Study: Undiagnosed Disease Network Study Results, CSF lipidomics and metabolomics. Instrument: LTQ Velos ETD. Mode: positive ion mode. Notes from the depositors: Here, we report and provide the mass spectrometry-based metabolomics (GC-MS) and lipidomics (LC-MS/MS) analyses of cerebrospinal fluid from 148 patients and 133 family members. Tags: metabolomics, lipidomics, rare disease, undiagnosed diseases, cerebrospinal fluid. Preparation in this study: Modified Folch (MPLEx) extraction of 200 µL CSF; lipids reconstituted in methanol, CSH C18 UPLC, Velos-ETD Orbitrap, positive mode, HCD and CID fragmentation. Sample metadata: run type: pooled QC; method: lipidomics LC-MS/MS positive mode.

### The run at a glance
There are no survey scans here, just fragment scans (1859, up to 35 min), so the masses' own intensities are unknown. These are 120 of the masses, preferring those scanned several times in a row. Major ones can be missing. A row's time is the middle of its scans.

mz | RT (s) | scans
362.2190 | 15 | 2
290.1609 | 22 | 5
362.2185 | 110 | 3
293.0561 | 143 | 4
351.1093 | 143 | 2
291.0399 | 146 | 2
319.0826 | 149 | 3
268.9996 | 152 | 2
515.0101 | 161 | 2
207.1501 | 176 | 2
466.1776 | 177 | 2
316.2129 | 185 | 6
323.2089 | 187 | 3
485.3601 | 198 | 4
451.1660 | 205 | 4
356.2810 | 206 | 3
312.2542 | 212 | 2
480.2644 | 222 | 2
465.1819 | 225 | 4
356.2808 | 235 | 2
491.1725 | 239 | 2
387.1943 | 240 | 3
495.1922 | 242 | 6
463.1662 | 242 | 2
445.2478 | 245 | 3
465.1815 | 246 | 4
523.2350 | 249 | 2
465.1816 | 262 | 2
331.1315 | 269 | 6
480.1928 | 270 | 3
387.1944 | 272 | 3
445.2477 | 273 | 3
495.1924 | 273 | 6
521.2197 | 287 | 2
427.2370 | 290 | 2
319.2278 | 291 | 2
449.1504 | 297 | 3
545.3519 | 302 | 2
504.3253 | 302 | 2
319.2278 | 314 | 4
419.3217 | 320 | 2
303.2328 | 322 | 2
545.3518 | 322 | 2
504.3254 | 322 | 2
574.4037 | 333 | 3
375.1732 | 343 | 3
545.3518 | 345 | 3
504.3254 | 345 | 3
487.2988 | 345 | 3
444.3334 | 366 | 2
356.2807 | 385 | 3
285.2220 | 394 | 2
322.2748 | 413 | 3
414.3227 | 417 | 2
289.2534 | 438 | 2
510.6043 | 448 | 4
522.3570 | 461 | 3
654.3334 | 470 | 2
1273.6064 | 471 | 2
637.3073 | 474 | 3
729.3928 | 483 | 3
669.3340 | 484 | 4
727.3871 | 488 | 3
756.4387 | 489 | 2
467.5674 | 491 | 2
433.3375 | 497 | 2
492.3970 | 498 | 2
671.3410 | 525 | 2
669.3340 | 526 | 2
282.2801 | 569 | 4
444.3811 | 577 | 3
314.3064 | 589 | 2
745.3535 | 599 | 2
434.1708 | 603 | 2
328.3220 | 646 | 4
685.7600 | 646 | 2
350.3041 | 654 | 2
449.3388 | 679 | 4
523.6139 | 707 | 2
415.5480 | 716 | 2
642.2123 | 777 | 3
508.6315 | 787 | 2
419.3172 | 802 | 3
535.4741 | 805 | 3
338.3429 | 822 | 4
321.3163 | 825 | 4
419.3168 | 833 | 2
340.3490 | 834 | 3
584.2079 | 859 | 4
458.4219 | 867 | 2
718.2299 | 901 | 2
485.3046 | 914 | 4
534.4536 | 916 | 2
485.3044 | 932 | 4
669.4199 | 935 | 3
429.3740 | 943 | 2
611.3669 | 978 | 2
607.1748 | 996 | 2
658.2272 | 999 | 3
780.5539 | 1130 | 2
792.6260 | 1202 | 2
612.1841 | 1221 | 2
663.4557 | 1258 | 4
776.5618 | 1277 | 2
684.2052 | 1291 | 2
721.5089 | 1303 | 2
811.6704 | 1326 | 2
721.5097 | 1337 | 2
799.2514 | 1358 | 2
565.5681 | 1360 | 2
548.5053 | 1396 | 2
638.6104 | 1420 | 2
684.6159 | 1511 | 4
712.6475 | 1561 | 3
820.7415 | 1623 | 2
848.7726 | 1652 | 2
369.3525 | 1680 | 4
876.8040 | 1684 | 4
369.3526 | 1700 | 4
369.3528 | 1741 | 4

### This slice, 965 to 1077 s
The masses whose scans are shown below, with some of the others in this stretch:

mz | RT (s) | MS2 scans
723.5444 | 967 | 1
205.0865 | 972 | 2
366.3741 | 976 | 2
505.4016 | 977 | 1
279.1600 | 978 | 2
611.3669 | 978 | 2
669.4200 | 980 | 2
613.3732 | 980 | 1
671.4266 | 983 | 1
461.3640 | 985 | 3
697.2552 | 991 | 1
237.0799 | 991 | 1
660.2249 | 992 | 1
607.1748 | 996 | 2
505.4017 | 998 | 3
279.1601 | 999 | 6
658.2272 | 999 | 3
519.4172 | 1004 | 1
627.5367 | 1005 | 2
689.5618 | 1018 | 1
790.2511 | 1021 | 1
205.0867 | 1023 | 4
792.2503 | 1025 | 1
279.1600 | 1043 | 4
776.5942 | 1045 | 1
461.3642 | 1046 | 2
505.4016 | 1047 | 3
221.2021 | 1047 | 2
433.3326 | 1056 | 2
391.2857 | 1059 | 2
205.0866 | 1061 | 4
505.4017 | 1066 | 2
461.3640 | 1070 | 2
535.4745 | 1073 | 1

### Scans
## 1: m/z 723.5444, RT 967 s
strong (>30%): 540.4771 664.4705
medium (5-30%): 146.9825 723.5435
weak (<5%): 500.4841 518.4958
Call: A weak lead: SM 34:2;O2, C39H77N2O6P, [M+Na]+.
Assigned peaks: 146.9825 C2H5NaO4P+ | 540.4771 C34H63NNaO2+ loss of C5H14NO4P | 664.4705 C36H68NNaO6P+ loss of C3H9N | 723.5435 C39H77N2NaO6P+ precursor

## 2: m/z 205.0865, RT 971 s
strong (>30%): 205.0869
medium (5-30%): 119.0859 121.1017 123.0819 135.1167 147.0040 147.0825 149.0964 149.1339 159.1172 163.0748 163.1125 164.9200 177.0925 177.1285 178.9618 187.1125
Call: Best ion formula, uncertain: C12H13O3+. This scan alone may not settle the call.

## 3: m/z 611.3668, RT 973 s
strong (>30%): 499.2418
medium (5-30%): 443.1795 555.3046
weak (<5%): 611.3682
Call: Best ion formula, uncertain: C40H52O3P+. Class: Benzene and substituted derivatives.
Assigned peaks: 443.1795 C28H28O3P+ loss of C12H24 | 499.2418 C32H36O3P+ loss of C8H16 | 555.3046 C36H44O3P+ loss of C4H8 | 611.3682 C40H52O3P+ precursor
Ranked candidates for C40H51O3P [M+H]+: CC(C)(C)c1ccc(OP(Oc2ccc(-c3ccccc3)cc2)Oc2ccc(C(C)(C)C)cc2C(C)(C)C)c(C(C)(C)C)c1 (in silico): 0.10 | something else: 0.90

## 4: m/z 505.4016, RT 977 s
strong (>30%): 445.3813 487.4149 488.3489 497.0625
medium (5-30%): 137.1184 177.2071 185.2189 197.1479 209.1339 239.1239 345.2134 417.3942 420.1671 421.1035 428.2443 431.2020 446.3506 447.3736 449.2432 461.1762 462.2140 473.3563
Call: Best ion formula, uncertain: C30H53N2O4+. This scan alone may not settle the call.

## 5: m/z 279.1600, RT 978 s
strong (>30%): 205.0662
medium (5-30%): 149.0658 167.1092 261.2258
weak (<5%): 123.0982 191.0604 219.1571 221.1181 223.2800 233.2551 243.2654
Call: Best ion formula, uncertain: C16H23O4+. Some main peaks are unassigned, so the spectrum may be mixed.

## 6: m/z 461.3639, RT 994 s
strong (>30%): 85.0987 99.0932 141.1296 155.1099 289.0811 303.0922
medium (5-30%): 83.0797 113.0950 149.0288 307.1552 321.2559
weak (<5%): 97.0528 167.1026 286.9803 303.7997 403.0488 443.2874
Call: Best ion formula, uncertain: C29H49O4+. This scan alone may not settle the call. Some main peaks are unassigned, so the spectrum may be mixed.

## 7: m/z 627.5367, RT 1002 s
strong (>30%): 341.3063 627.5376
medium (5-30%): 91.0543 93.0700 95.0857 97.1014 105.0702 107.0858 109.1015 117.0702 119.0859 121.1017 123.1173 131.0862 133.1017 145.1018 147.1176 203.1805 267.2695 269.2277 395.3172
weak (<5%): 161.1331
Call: Best ion formula, uncertain: C41H71O4+.
Assigned peaks: 91.0543 C7H7+ | 93.0700 C7H9+ | 95.0857 C7H11+ | 97.1014 C7H13+ | 105.0702 C8H9+ | 107.0858 C8H11+ | 109.1015 C8H13+ | 117.0702 C9H9+ | 119.0859 C9H11+ | 121.1017 C9H13+ | 123.1173 C9H15+ | 131.0862 C10H11+ | 133.1017 C10H13+ | 145.1018 C11H13+ | 147.1176 C11H15+ | 161.1331 C12H17+ | 203.1805 C15H23+ | 267.2695 C18H35O+ | 269.2277 C20H29+ | 341.3063 C21H41O3+ | 395.3172 C24H43O4+ | 627.5376 C41H71O4+ precursor

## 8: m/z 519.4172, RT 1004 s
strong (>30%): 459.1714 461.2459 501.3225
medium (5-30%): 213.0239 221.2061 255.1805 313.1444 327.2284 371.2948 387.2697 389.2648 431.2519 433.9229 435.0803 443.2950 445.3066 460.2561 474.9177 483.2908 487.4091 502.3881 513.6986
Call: Best ion formula, uncertain: C31H55N2O4+. This scan alone may not settle the call.

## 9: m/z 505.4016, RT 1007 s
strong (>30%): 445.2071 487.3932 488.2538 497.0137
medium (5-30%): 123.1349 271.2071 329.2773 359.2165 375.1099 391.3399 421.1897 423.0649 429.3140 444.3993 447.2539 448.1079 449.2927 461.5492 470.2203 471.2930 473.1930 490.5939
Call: Best ion formula, uncertain: C30H53N2O4+. This scan alone may not settle the call.

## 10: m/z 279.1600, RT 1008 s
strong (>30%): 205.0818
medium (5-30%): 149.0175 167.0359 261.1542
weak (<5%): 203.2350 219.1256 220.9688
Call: Best ion formula, uncertain: C16H23O4+. Some main peaks are unassigned, so the spectrum may be mixed.

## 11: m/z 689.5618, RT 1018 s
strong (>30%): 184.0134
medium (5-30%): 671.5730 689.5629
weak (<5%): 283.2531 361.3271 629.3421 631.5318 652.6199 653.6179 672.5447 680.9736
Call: Best ion formula, uncertain: C38H78N2O6P+.

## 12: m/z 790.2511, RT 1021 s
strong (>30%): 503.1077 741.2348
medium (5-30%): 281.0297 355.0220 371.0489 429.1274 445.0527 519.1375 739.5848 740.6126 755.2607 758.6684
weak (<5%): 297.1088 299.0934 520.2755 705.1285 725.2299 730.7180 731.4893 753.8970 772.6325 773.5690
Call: Reads as siloxane background ion. This scan alone may not settle the call.

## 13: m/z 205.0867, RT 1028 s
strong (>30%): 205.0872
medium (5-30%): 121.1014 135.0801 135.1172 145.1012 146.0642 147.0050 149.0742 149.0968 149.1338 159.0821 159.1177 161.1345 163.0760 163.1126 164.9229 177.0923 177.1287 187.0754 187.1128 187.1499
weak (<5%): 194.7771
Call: Best ion formula, uncertain: C12H13O3+. This scan alone may not settle the call.

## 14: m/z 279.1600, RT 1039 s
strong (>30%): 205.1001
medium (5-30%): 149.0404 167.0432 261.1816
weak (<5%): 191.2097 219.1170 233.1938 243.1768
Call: Composition C16H23O4+; not identified further. This scan alone may not settle the call.

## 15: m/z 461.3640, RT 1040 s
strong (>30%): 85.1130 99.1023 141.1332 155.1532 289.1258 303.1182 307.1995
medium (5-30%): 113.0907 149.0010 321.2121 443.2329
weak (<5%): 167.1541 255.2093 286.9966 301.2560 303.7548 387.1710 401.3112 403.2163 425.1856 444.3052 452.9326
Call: Composition C29H49O4+; not identified further. This scan alone may not settle the call. Some main peaks are unassigned, so the spectrum may be mixed.

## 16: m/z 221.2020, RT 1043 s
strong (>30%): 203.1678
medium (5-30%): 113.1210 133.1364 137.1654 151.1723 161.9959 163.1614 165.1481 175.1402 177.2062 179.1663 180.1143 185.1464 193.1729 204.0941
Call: Best ion formula, uncertain: C14H25N2+.

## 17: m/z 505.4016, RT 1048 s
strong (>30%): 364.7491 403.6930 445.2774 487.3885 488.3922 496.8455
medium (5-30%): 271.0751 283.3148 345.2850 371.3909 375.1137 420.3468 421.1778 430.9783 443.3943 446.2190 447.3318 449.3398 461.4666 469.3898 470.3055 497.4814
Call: Best ion formula, uncertain: C30H53N2O4+. This scan alone may not settle the call.

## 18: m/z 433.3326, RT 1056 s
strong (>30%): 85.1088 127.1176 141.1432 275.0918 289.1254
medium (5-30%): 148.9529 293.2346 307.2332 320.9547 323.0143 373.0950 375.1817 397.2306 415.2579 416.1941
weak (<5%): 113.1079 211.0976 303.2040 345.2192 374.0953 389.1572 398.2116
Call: Best ion formula, uncertain: C27H45O4+. This scan alone may not settle the call. Some main peaks are unassigned, so the spectrum may be mixed.

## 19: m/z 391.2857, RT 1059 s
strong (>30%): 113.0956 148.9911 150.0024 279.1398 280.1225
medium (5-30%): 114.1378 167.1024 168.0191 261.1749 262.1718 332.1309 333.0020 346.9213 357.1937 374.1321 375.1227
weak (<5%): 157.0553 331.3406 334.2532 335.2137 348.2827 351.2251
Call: Best ion formula, uncertain: C24H39O4+. This scan alone may not settle the call. Some main peaks are unassigned, so the spectrum may be mixed.

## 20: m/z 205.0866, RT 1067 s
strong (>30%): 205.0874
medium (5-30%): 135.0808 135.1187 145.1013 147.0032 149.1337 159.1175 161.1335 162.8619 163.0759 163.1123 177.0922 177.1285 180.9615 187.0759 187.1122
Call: Best ion formula, uncertain: C12H13O3+. This scan alone may not settle the call.

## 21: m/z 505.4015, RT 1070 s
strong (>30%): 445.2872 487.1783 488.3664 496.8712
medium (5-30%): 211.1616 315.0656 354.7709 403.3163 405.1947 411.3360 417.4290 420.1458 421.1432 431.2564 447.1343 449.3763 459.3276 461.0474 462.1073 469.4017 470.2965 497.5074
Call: Best ion formula, uncertain: C30H53N2O4+. This scan alone may not settle the call. Some main peaks are unassigned, so the spectrum may be mixed.

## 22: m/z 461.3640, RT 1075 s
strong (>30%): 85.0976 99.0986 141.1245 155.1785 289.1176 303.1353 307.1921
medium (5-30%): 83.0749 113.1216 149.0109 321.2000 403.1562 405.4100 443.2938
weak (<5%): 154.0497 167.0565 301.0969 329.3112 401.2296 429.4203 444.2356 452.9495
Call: Best ion formula, uncertain: C29H49O4+. This scan alone may not settle the call. Some main peaks are unassigned, so the spectrum may be mixed.

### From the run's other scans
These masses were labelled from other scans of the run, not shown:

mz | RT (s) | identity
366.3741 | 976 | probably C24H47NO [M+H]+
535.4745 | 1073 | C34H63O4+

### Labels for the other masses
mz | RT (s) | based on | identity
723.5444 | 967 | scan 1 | tentatively SM 34:2;O2, C39H77N2O6P [M+Na]+
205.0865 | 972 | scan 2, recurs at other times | tentatively C12H13O3+ (perhaps background, or a peak's tail)
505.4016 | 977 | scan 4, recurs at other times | tentatively C30H53N2O4+ (perhaps background, or a peak's tail)
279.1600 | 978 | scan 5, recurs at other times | tentatively C16H23O4+ (the spectrum may be mixed) (perhaps background, or a peak's tail)
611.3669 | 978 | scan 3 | tentatively C40H52O3P+
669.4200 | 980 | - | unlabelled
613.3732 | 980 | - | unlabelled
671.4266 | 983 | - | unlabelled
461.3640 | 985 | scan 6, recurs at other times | tentatively C29H49O4+ (the spectrum may be mixed) (perhaps background, or a peak's tail)
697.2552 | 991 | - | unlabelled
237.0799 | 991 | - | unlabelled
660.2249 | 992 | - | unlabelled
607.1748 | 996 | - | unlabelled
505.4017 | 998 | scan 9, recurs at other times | tentatively C30H53N2O4+ (perhaps background, or a peak's tail)
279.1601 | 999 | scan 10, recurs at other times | tentatively C16H23O4+ (the spectrum may be mixed) (perhaps background, or a peak's tail)
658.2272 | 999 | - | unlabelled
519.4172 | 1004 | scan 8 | tentatively C31H55N2O4+
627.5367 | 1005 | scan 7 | tentatively C41H71O4+
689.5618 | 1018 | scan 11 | tentatively C38H78N2O6P+
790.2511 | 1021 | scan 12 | probably a siloxane background ion
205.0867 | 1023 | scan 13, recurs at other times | tentatively C12H13O3+ (perhaps background, or a peak's tail)
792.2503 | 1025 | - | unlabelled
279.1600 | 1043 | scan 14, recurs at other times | probably C16H23O4+ (perhaps background, or a peak's tail)
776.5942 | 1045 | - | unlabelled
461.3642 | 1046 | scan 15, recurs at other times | probably C29H49O4+ (the spectrum may be mixed) (perhaps background, or a peak's tail)
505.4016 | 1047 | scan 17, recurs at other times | tentatively C30H53N2O4+ (perhaps background, or a peak's tail)
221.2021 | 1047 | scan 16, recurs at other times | tentatively C14H25N2+ (perhaps background, or a peak's tail)
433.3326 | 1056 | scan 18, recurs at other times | tentatively C27H45O4+ (the spectrum may be mixed) (perhaps background, or a peak's tail)
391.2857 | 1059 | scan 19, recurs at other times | tentatively C24H39O4+ (the spectrum may be mixed) (perhaps background, or a peak's tail)
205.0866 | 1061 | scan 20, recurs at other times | tentatively C12H13O3+ (perhaps background, or a peak's tail)
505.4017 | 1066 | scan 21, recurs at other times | tentatively C30H53N2O4+ (the spectrum may be mixed) (perhaps background, or a peak's tail)
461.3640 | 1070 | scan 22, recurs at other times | tentatively C29H49O4+ (the spectrum may be mixed) (perhaps background, or a peak's tail)